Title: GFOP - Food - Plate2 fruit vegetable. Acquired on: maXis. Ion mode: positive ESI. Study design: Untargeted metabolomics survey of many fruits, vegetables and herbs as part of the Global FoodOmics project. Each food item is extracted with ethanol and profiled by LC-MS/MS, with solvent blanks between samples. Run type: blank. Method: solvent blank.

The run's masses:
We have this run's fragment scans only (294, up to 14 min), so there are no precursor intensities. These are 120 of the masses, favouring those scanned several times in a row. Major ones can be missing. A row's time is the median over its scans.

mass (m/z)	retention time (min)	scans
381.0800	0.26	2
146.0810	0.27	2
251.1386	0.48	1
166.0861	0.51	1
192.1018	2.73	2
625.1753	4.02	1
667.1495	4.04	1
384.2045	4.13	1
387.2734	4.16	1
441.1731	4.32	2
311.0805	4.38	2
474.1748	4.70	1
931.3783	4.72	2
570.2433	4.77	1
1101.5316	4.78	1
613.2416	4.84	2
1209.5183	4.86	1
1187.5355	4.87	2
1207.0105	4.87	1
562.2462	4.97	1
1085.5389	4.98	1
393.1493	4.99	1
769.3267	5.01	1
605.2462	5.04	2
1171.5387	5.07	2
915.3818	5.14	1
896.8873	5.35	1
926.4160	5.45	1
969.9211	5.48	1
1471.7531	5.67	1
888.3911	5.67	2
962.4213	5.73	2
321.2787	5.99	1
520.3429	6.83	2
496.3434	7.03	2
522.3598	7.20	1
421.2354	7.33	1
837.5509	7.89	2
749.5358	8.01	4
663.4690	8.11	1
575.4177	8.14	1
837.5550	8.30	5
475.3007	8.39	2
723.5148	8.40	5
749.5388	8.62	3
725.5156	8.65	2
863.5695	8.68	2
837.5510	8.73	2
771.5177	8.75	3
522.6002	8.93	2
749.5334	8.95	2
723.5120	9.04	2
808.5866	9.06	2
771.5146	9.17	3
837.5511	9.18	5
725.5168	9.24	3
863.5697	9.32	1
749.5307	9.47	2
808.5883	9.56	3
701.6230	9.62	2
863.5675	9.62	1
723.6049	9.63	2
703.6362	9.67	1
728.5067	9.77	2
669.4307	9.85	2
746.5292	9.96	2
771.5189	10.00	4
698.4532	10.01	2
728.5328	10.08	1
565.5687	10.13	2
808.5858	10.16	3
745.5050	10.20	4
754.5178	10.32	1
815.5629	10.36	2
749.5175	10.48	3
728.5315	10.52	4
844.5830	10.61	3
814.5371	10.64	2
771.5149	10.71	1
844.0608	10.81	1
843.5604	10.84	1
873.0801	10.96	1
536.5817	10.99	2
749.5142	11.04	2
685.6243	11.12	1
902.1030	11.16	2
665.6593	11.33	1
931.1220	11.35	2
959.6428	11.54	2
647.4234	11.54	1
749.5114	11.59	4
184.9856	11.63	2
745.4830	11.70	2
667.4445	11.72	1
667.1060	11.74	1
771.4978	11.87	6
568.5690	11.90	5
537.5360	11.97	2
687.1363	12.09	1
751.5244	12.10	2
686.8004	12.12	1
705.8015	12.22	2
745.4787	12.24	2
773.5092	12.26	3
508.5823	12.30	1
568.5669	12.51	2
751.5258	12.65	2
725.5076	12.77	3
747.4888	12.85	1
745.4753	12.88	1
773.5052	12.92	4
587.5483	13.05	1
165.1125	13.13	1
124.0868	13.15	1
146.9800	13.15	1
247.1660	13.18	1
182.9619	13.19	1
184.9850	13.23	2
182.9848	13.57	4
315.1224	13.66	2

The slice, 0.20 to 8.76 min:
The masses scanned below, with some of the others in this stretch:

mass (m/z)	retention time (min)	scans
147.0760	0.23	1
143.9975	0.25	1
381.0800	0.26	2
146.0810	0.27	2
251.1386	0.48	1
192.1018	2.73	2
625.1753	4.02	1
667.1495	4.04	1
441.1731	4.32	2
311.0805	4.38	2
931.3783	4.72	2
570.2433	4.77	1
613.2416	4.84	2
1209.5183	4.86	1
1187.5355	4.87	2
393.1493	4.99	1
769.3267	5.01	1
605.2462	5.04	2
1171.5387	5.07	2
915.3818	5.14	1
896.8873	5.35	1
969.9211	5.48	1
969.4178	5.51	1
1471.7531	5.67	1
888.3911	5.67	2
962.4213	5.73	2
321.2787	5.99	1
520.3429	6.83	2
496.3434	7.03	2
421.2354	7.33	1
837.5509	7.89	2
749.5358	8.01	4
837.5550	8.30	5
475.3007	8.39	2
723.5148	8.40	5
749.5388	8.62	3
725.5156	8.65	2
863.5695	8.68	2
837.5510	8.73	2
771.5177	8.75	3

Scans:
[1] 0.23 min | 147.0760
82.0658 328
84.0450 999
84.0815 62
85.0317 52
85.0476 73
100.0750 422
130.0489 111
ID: Likely Glutamine, NC(=O)CCC(N)C(=O)O (C5H10N2O3, [M+H]+). Estimated probability 0.88. Likely class: Carboxylic acids and derivatives.
Peak formulas, by exact mass: 84.0450 = C4H6NO+ (CH5NO2 lost)
Chance of each structure for C5H10N2O3 [M+H]+: Glutamine, NC(=O)CCC(N)C(=O)O 0.88 | none of these 0.12

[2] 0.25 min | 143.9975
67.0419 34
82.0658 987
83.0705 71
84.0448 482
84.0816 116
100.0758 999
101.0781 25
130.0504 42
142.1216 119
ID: No confident match or formula.

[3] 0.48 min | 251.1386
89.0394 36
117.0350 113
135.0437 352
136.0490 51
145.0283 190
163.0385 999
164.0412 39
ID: Likely Caffeoyl putrescin, NCCCCNC(=O)C=Cc1ccc(O)c(O)c1 (C13H18N2O3, [M+H]+). Estimated probability 0.88. Likely class: Cinnamic acids and derivatives.
Peak formulas, by exact mass: 163.0385 = C9H7O3+ caffeoyl acylium | 135.0437 = C8H7O2+ (piece *C=Cc1ccc(O)c(O)c1)
Chance of each structure for C13H18N2O3 [M+H]+: Caffeoyl putrescin, NCCCCNC(=O)C=Cc1ccc(O)c(O)c1 0.88 | none of these 0.12

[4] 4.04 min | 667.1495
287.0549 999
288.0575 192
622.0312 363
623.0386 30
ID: Tentatively Luteolin 7-O-(2-apiosyl-6-malonyl)-glucoside, O=C(O)CC(=O)OCC1OC(Oc2cc(O)c3c(=O)cc(-c4ccc(O)c(O)c4)oc3c2)C(OC2OCC(O)(CO)C2O)C(O)C1O or a related isomer (C29H30O18, [M+H]+). Estimated probability 0.51. Likely class: Flavonoids.
Peak formulas, by exact mass: 287.0549 = C15H11O6+
Chance of each structure: Luteolin 7-O-(2-apiosyl-6-malonyl)-glucoside, O=C(O)CC(=O)OCC1OC(Oc2cc(O)c3c(=O)cc(-c4ccc(O)c(O)c4)oc3c2)C(OC2OCC(O)(CO)C2O)C(O)C1O as [M+H]+ 0.32 | Cyanidin 3-(6''-malonylsambubioside), O=C(O)CC(=O)OCC1OC(Oc2cc3c(O)cc(O)cc3[o+]c2-c2ccc(O)c(O)c2)C(OC2OCC(O)C(O)C2O)C(O)C1O as [M]+ 0.08 | none of these 0.60

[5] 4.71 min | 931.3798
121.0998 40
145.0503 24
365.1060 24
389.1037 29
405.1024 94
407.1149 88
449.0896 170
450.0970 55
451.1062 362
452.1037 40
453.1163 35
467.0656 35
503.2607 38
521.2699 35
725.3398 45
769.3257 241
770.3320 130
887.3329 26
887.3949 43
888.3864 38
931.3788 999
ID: Tentative composition C41H64NaO22+. Estimated probability 0.69.
Peak formulas, by exact mass: 931.3788 = C41H64NaO22+ (precursor) | 769.3257 = C35H54NaO17+ (C6H10O5 lost) | 521.2699 = C26H42NaO9+ | 145.0503 = C6H9O4+

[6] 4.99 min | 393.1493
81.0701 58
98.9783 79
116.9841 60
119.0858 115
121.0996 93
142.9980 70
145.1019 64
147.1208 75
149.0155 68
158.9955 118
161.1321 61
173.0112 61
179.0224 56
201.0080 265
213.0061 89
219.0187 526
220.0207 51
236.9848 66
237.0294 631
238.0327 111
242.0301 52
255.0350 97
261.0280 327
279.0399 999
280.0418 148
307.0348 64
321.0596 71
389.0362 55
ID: Small ions: 161.1321 C12H17+, 145.1019 C11H13+, 142.9980 C5H3O5+, 119.0858 C9H11+, 81.0701 C6H9+.

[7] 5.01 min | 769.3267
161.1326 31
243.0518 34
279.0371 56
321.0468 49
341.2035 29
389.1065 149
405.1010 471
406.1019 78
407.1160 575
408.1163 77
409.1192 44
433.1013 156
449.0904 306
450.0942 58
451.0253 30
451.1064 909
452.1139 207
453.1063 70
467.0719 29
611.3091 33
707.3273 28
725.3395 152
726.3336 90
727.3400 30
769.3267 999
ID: C35H54NaO17+; most likely C35H54O17 as [M+Na]+. No structure assigned. Estimated probability 0.83.
Peak formulas, by exact mass: 769.3267 = C35H54NaO17+ (precursor) | 725.3395 = C34H54NaO15+ (CO2 lost) | 453.1063 = C13H25O17+ | 407.1160 = C14H24NaO12+ | 321.0468 = C11H13O11+

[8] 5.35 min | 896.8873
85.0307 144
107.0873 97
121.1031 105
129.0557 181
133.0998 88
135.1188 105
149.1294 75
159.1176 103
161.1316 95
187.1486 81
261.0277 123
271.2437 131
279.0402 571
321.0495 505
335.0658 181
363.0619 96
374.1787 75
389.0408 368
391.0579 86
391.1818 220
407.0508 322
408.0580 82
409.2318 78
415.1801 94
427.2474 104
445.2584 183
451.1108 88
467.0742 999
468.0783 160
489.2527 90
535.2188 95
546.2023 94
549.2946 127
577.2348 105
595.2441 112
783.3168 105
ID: Small ions: 159.1176 C12H15+, 129.0557 C6H9O3+.

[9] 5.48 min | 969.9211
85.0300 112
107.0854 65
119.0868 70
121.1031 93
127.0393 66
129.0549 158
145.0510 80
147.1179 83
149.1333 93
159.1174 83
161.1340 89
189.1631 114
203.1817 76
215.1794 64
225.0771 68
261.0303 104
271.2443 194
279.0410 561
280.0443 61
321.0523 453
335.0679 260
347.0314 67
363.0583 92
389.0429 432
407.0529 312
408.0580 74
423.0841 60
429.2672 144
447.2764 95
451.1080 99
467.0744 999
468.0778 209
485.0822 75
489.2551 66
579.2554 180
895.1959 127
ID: Small ions: 159.1174 C12H15+, 149.1333 C11H17+, 129.0549 C6H9O3+, 127.0393 C6H7O3+, 107.0854 C8H11+.

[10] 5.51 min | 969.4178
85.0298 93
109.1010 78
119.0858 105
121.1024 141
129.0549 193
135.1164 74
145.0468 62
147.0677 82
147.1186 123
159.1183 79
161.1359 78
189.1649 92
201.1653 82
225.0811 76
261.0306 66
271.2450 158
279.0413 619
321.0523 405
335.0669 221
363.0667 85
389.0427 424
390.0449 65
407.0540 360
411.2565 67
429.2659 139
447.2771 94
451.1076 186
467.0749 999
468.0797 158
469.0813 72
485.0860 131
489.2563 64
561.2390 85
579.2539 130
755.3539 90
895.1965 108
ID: Small ions: 135.1164 C10H15+, 129.0549 C6H9O3+, 119.0858 C9H11+, 109.1010 C8H13+.

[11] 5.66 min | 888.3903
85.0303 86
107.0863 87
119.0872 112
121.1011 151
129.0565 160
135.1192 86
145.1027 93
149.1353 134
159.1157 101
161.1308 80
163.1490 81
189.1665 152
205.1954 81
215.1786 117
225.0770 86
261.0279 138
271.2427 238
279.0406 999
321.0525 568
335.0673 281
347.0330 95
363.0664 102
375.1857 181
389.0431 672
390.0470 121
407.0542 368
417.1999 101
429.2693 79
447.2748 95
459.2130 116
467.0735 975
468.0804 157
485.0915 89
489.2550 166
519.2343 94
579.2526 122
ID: Small ions: 163.1490 C12H19+, 121.1011 C9H13+, 107.0863 C8H11+.

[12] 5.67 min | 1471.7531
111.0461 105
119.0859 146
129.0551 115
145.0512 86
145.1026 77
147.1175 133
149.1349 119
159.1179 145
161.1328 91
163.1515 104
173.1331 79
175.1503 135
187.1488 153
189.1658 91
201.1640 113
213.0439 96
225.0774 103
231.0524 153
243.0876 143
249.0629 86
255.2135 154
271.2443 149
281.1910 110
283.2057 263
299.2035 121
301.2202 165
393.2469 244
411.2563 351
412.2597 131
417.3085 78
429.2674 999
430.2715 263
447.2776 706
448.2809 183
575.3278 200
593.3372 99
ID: Small ions: 173.1331 C13H17+, 161.1328 C12H17+, 159.1179 C12H15+, 147.1175 C11H15+, 129.0551 C6H9O3+, 119.0859 C9H11+.

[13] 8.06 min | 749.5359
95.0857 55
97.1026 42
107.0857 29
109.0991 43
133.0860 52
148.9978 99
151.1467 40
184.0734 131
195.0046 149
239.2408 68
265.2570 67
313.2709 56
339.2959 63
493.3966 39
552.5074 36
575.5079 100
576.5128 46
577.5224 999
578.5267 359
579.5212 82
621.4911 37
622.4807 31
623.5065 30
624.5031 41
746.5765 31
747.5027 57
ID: Small ions: 95.0857 C7H11+. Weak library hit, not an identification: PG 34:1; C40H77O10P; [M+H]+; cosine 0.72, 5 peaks.

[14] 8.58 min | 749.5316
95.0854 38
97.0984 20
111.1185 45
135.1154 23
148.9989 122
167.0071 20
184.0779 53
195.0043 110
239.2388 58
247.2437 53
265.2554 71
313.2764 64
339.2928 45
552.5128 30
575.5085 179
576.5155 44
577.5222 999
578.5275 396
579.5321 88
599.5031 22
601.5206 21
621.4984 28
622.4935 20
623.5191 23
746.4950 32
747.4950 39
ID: Tentative composition C40H78O10P+. A better scan would help confirm this. Estimated probability 0.69.
Peak formulas, by exact mass: 577.5222 = C37H69O4+ (C3H9O6P lost) | 195.0043 = C5H8O6P+ | 148.9989 = C4H6O4P+

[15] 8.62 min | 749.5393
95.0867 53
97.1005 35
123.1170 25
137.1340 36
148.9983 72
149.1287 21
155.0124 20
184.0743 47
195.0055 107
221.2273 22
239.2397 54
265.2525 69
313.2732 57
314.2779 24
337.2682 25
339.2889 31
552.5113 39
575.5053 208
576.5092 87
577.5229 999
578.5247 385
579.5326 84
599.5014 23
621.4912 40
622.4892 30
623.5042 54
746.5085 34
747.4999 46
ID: The ion is C40H78O10P+.

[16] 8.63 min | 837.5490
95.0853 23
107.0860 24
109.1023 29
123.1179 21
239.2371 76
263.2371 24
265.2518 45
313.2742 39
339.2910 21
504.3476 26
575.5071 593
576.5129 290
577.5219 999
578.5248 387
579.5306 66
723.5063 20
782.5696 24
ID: Tentative composition C43H82O13P+. Estimated probability 0.54.
Peak formulas, by exact mass: 577.5219 = C37H69O4+ | 575.5071 = C37H67O4+ | 265.2518 = C18H33O+ | 239.2371 = C16H31O+

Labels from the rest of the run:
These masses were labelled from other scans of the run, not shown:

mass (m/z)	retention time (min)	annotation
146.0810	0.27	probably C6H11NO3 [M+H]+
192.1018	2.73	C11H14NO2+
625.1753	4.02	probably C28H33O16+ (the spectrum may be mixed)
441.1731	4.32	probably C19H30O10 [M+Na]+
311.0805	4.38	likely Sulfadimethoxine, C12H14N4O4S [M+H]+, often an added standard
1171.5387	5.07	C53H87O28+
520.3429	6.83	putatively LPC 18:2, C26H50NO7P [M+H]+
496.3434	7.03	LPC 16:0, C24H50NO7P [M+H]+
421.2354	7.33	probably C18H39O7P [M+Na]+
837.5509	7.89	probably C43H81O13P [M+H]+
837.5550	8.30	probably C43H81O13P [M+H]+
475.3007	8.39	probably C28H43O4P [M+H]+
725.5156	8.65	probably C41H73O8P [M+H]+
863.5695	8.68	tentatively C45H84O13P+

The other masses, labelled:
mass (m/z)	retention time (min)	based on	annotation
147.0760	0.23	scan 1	likely Glutamine, C5H10N2O3 [M+H]+
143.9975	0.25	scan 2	unlabelled
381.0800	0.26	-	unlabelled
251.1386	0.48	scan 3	likely Caffeoyl putrescin, C13H18N2O3 [M+H]+
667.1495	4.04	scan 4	tentatively Luteolin 7-O-(2-apiosyl-6-malonyl)-glucoside or an isomer, C29H30O18 [M+H]+
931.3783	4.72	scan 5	tentatively C41H64NaO22+
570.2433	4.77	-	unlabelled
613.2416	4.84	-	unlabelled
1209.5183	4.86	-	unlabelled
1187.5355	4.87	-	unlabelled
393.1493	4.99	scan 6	unlabelled
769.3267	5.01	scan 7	probably C35H54O17 [M+Na]+
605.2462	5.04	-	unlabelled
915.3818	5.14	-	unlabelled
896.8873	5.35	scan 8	unlabelled
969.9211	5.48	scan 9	unlabelled
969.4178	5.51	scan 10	unlabelled
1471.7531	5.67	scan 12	unlabelled
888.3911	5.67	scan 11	unlabelled
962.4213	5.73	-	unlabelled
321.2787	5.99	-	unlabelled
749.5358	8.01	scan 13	unlabelled
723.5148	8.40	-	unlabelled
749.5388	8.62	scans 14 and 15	tentatively C40H78O10P+
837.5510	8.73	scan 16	tentatively C43H82O13P+
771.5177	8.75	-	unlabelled